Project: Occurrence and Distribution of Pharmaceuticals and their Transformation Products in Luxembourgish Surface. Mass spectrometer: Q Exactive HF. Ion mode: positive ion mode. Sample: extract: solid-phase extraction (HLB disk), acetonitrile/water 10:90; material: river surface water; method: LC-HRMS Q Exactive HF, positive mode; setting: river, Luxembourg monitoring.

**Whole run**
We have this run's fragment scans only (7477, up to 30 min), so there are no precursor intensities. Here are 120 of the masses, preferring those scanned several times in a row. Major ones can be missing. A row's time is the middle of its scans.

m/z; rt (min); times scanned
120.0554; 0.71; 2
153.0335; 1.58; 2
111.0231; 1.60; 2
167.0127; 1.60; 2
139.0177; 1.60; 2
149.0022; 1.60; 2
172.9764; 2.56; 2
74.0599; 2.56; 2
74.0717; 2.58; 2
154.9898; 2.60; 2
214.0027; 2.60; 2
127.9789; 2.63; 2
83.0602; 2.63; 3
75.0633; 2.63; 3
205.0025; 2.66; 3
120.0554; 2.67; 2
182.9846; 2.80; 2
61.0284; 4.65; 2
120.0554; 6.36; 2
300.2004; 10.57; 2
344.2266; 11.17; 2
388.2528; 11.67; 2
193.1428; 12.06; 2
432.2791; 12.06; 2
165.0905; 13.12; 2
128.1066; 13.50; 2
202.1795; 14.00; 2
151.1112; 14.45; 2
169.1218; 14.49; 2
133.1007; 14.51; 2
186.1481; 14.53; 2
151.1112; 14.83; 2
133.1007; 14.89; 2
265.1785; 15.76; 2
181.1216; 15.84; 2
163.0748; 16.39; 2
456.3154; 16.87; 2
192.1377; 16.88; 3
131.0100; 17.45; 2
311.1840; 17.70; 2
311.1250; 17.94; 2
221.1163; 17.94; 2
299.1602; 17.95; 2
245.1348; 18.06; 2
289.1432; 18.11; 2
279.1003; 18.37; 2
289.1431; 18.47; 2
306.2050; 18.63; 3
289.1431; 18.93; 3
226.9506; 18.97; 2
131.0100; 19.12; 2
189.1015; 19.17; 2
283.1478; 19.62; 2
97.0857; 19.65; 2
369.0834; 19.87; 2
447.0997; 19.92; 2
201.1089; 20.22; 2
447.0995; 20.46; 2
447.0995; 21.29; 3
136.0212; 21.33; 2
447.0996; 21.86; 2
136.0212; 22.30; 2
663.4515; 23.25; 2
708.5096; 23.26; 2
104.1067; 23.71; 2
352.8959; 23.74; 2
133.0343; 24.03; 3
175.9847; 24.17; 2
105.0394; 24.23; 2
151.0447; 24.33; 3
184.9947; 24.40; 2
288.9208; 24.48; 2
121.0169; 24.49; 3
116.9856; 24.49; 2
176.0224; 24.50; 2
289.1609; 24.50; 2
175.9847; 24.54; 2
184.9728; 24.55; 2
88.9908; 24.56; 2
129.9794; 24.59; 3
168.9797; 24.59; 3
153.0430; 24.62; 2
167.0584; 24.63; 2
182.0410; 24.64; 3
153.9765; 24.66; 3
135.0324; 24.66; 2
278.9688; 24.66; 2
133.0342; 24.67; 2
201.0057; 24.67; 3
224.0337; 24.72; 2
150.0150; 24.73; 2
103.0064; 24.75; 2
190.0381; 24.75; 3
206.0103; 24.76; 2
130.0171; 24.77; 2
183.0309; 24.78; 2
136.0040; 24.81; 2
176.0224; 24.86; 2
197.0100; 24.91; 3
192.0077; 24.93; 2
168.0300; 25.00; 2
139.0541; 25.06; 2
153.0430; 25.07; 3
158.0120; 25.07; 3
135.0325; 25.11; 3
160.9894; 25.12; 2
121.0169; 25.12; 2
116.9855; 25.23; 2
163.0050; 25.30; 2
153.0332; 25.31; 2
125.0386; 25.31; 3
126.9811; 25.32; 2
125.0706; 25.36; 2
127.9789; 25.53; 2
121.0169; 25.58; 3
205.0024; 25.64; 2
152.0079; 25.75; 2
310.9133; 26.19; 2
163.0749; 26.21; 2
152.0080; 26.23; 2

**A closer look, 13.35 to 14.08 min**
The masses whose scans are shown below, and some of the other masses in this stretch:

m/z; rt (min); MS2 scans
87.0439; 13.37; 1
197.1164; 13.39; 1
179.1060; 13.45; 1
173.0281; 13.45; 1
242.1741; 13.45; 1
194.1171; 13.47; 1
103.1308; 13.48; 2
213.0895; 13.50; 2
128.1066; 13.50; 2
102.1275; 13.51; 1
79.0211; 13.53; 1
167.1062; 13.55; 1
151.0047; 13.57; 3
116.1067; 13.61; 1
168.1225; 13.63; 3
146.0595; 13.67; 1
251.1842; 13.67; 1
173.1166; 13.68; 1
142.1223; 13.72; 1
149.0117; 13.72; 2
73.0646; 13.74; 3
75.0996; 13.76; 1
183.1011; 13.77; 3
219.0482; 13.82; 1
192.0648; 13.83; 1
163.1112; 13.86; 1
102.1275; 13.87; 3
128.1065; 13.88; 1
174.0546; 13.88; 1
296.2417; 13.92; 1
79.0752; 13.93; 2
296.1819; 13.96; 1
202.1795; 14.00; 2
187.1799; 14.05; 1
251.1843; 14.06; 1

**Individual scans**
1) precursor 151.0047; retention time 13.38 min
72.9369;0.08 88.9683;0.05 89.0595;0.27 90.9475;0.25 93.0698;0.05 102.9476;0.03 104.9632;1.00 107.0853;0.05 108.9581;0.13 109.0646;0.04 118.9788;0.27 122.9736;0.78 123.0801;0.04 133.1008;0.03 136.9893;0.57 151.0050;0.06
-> Reads as inorganic or metal-containing ion.

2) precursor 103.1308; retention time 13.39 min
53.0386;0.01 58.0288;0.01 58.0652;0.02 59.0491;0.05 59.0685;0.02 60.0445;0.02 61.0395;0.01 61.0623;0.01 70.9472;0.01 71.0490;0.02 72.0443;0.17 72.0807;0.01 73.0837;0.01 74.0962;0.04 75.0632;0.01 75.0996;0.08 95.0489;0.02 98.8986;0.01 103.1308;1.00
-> Ion formula probably C6H16N+. What was isolated is the M+1 isotope of that ion.

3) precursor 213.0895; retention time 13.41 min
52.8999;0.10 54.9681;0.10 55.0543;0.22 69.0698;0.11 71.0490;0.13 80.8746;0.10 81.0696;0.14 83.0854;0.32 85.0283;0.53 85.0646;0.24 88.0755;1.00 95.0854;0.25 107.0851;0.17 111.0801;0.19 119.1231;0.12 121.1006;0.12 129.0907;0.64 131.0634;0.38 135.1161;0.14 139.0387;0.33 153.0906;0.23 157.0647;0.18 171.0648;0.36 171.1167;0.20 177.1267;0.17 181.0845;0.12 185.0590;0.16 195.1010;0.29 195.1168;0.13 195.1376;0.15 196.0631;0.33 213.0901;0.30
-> Losses from the precursor: NH3 to 196.0631, C2H4 to 185.0590. Fragments with one fitting formula: 135.1161 C10H15+, 121.1006 C9H13+, 111.0801 C7H11O+, 107.0851 C8H11+, 95.0854 C7H11+, 88.0755 C4H10NO+, 85.0646 C5H9O+, 85.0283 C4H5O2+, 83.0854 C6H11+, 81.0696 C6H9+, 71.0490 C4H7O+, 69.0698 C5H9+, 55.0543 C4H7+. Formula: undetermined. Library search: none.

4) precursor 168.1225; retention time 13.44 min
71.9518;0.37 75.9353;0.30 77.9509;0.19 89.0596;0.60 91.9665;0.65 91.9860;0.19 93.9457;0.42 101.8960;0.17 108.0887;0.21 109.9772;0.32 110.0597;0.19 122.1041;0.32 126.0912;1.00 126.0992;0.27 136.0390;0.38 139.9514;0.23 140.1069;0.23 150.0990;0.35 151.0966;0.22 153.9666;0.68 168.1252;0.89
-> Ion formula probably C6H18NO4+. This ion alone may not settle the call.

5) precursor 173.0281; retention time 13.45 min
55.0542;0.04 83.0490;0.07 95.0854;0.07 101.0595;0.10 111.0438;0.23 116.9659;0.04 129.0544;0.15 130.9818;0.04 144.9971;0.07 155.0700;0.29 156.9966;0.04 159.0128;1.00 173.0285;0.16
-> Fragments with one fitting formula: 111.0438 C6H7O2+, 101.0595 C5H9O2+, 83.0490 C5H7O+. Formula: undetermined. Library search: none.

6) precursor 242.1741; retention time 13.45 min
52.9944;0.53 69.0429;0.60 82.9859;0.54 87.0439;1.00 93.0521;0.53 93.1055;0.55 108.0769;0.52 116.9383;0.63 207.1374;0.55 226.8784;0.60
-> Ion formula probably C13H24NO3+. This scan alone may not settle the call.

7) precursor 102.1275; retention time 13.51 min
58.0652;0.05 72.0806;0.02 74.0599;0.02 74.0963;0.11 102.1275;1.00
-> [M+H]+ of C6H15N, probably Triethylamine, CCN(CC)CC. Likely class: Organonitrogen compounds.
Assigned peaks:
102.1275: C6H16N+ (precursor)
74.0963: C4H12N+ (C2H4 lost)
72.0806: C4H10N+ (C2H6 lost)
58.0652: C3H8N+ (C3H8 lost)
Ranked candidates for C6H15N [M+H]+:
Triethylamine, CCN(CC)CC: 0.77
something else: 0.23

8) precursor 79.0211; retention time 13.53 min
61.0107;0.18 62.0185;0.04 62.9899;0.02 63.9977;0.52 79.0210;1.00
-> [M+H]+ of C2H6OS: Dimethyl sulfoxide, C[S+](C)[O-].
Assigned peaks:
79.0210: C2H7OS+ (precursor)
61.0107: C2H5S+ (H2O lost)
Ranked candidates for C2H6OS [M+H]+:
Dimethyl sulfoxide, C[S+](C)[O-]: 0.90
something else: 0.10

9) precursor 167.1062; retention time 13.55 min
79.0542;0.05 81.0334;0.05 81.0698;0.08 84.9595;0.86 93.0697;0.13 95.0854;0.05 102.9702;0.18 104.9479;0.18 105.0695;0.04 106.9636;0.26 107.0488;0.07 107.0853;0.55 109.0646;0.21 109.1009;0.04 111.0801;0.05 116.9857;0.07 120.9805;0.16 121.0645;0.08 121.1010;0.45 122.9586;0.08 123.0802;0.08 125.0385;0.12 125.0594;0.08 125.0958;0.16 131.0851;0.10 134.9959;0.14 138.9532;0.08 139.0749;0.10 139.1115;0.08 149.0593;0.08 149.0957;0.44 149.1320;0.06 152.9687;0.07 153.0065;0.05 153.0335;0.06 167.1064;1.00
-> Composition C10H15O2+; not identified further.
Assigned peaks:
167.1064: C10H15O2+ (precursor)
149.0957: C10H13O+ (H2O lost)
139.1115: C9H15O+ (CO lost)
139.0749: C8H11O2+ (C2H4 lost)
131.0851: C10H11+ (2 H2O lost)
125.0958: C8H13O+ (C2H2O lost)
125.0594: C7H9O2+ (C3H6 lost)
123.0802: C8H11O+ (C2H4O lost)
121.1010: C9H13+ (CH2O2 lost)
121.0645: C8H9O+ (C2H6O lost)
111.0801: C7H11O+ (C3H4O lost)
109.1009: C8H13+ (C2H2O2 lost)
109.0646: C7H9O+ (C3H6O lost)
107.0853: C8H11+ (C2H4O2 lost)
107.0488: C7H7O+ (C3H8O lost)
105.0695: C8H9+ (C2H6O2 lost)
95.0854: C7H11+ (C3H4O2 lost)
93.0697: C7H9+ (C3H6O2 lost)
81.0698: C6H9+ (C4H6O2 lost)
81.0334: C5H5O+ (C5H10O lost)
79.0542: C6H7+ (C4H8O2 lost)

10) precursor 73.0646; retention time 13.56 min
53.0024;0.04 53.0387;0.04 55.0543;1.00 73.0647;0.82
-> C4H9O+; most likely C4H8O as [M+H]+. No structure assigned. Likely class: Organooxygen compounds.
Assigned peaks:
73.0647: C4H9O+ (precursor)
55.0543: C4H7+ (H2O lost)
Ranked candidates for C4H8O [M+H]+:
Butanone, CCC(C)=O: 0.47
2-methylpropanal, CC(C)C=O: 0.11
something else: 0.42

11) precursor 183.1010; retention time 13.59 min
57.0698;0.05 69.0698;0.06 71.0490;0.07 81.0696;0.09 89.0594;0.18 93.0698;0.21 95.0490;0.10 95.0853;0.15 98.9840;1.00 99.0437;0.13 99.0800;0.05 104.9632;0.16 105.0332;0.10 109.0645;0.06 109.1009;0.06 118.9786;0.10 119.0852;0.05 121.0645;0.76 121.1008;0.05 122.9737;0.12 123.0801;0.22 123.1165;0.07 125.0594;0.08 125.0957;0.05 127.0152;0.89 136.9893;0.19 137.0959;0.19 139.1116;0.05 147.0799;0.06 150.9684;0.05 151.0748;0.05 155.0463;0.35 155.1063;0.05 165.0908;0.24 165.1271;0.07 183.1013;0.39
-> C10H15O3+; most likely C10H14O3 as [M+H]+. No structure assigned.

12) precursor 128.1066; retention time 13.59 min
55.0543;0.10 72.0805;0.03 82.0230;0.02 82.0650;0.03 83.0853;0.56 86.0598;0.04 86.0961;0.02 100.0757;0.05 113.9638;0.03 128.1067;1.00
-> Composition C7H14NO+; not identified further.
Assigned peaks:
128.1067: C7H14NO+ (precursor)
100.0757: C5H10NO+ (C2H4 lost)
86.0961: C5H12N+ (C2H2O lost)
86.0598: C4H8NO+ (C3H6 lost)
83.0853: C6H11+ (CH3NO lost)
82.0650: C5H8N+ (C2H6O lost)
72.0805: C4H10N+ (C3H4O lost)
55.0543: C4H7+ (C3H7NO lost)

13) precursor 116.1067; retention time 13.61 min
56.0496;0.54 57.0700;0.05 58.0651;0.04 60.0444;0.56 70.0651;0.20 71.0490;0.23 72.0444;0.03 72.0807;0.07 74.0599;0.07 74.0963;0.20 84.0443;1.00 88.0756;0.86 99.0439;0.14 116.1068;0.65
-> Composition C6H14NO+; not identified further.
Assigned peaks:
116.1068: C6H14NO+ (precursor)
88.0756: C4H10NO+ (C2H4 lost)
74.0963: C4H12N+ (C2H2O lost)
74.0599: C3H8NO+ (C3H6 lost)
72.0807: C4H10N+ (C2H4O lost)
71.0490: C4H7O+ (C2H7N lost)
70.0651: C4H8N+ (C2H6O lost)
60.0444: C2H6NO+ (C4H8 lost)
57.0700: C4H9+ (C2H5NO lost)
56.0496: C3H6N+ (C3H8O lost)

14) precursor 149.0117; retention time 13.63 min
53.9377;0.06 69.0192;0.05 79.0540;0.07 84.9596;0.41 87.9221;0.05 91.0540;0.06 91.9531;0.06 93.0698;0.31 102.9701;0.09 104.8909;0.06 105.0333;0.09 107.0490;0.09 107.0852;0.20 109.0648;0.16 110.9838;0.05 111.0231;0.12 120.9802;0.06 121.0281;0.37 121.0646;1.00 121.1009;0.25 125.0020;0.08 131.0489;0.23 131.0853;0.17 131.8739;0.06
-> Formula: undetermined. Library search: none.

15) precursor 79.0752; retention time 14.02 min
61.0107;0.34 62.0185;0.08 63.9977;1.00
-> Ion formula probably C3H11O2+. This ion alone may not settle the call.

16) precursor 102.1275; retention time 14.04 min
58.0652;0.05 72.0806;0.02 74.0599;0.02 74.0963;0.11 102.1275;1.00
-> [M+H]+ of C6H15N, probably Triethylamine, CCN(CC)CC. Likely class: Organonitrogen compounds.
Assigned peaks:
102.1275: C6H16N+ (precursor)
74.0963: C4H12N+ (C2H4 lost)
72.0806: C4H10N+ (C2H6 lost)
58.0652: C3H8N+ (C3H8 lost)
Ranked candidates for C6H15N [M+H]+:
Triethylamine, CCN(CC)CC: 0.77
something else: 0.23

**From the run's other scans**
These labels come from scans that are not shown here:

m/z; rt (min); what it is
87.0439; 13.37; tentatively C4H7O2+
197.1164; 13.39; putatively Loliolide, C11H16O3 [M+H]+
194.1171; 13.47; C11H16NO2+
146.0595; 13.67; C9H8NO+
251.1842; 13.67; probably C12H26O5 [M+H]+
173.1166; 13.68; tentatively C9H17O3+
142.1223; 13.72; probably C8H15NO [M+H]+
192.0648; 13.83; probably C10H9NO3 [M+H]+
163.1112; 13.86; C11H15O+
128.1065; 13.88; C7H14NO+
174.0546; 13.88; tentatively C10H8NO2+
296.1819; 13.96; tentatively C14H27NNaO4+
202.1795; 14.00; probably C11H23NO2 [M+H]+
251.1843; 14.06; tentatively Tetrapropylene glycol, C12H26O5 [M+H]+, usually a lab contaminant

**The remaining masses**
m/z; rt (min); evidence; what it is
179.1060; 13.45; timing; probably [M+H-H2O]+ of the molecule that gives 197.1164 (putatively Loliolide)
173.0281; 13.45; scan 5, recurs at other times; unassigned (perhaps background, or a peak's tail)
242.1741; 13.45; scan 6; tentatively C13H24NO3+
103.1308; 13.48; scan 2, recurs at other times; perhaps an isotope peak of C6H16N+ (perhaps background, or a peak's tail)
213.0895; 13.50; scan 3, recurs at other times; unassigned (perhaps background, or a peak's tail)
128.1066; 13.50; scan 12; C7H14NO+
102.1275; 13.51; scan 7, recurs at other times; likely Triethylamine, C6H15N [M+H]+, usually a lab contaminant (perhaps background, or a peak's tail)
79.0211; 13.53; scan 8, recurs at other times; Dimethyl sulfoxide, C2H6OS [M+H]+, usually a lab contaminant (perhaps background, or a peak's tail)
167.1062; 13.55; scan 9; C10H15O2+
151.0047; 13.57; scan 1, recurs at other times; probably an inorganic or metal-containing ion (perhaps background, or a peak's tail)
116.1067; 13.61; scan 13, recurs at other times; C6H14NO+ (perhaps background, or a peak's tail)
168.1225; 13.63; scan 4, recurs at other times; tentatively C6H18NO4+ (perhaps background, or a peak's tail)
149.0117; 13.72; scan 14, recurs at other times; unassigned (perhaps background, or a peak's tail)
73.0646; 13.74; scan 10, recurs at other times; probably C4H8O [M+H]+ (perhaps background, or a peak's tail)
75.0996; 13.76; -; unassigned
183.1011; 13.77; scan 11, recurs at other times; probably C10H14O3 [M+H]+ (perhaps background, or a peak's tail)
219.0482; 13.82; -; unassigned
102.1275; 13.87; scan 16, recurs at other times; likely Triethylamine, C6H15N [M+H]+, usually a lab contaminant (perhaps background, or a peak's tail)
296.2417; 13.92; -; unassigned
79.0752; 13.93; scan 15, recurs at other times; tentatively C3H11O2+ (perhaps background, or a peak's tail)
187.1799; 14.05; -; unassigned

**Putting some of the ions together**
- At 13.39 min, 2 masses probably come from one molecule, putatively Loliolide (C11H16O3): 197.1164 [M+H]+ and 179.1060 [M+H-H2O]+.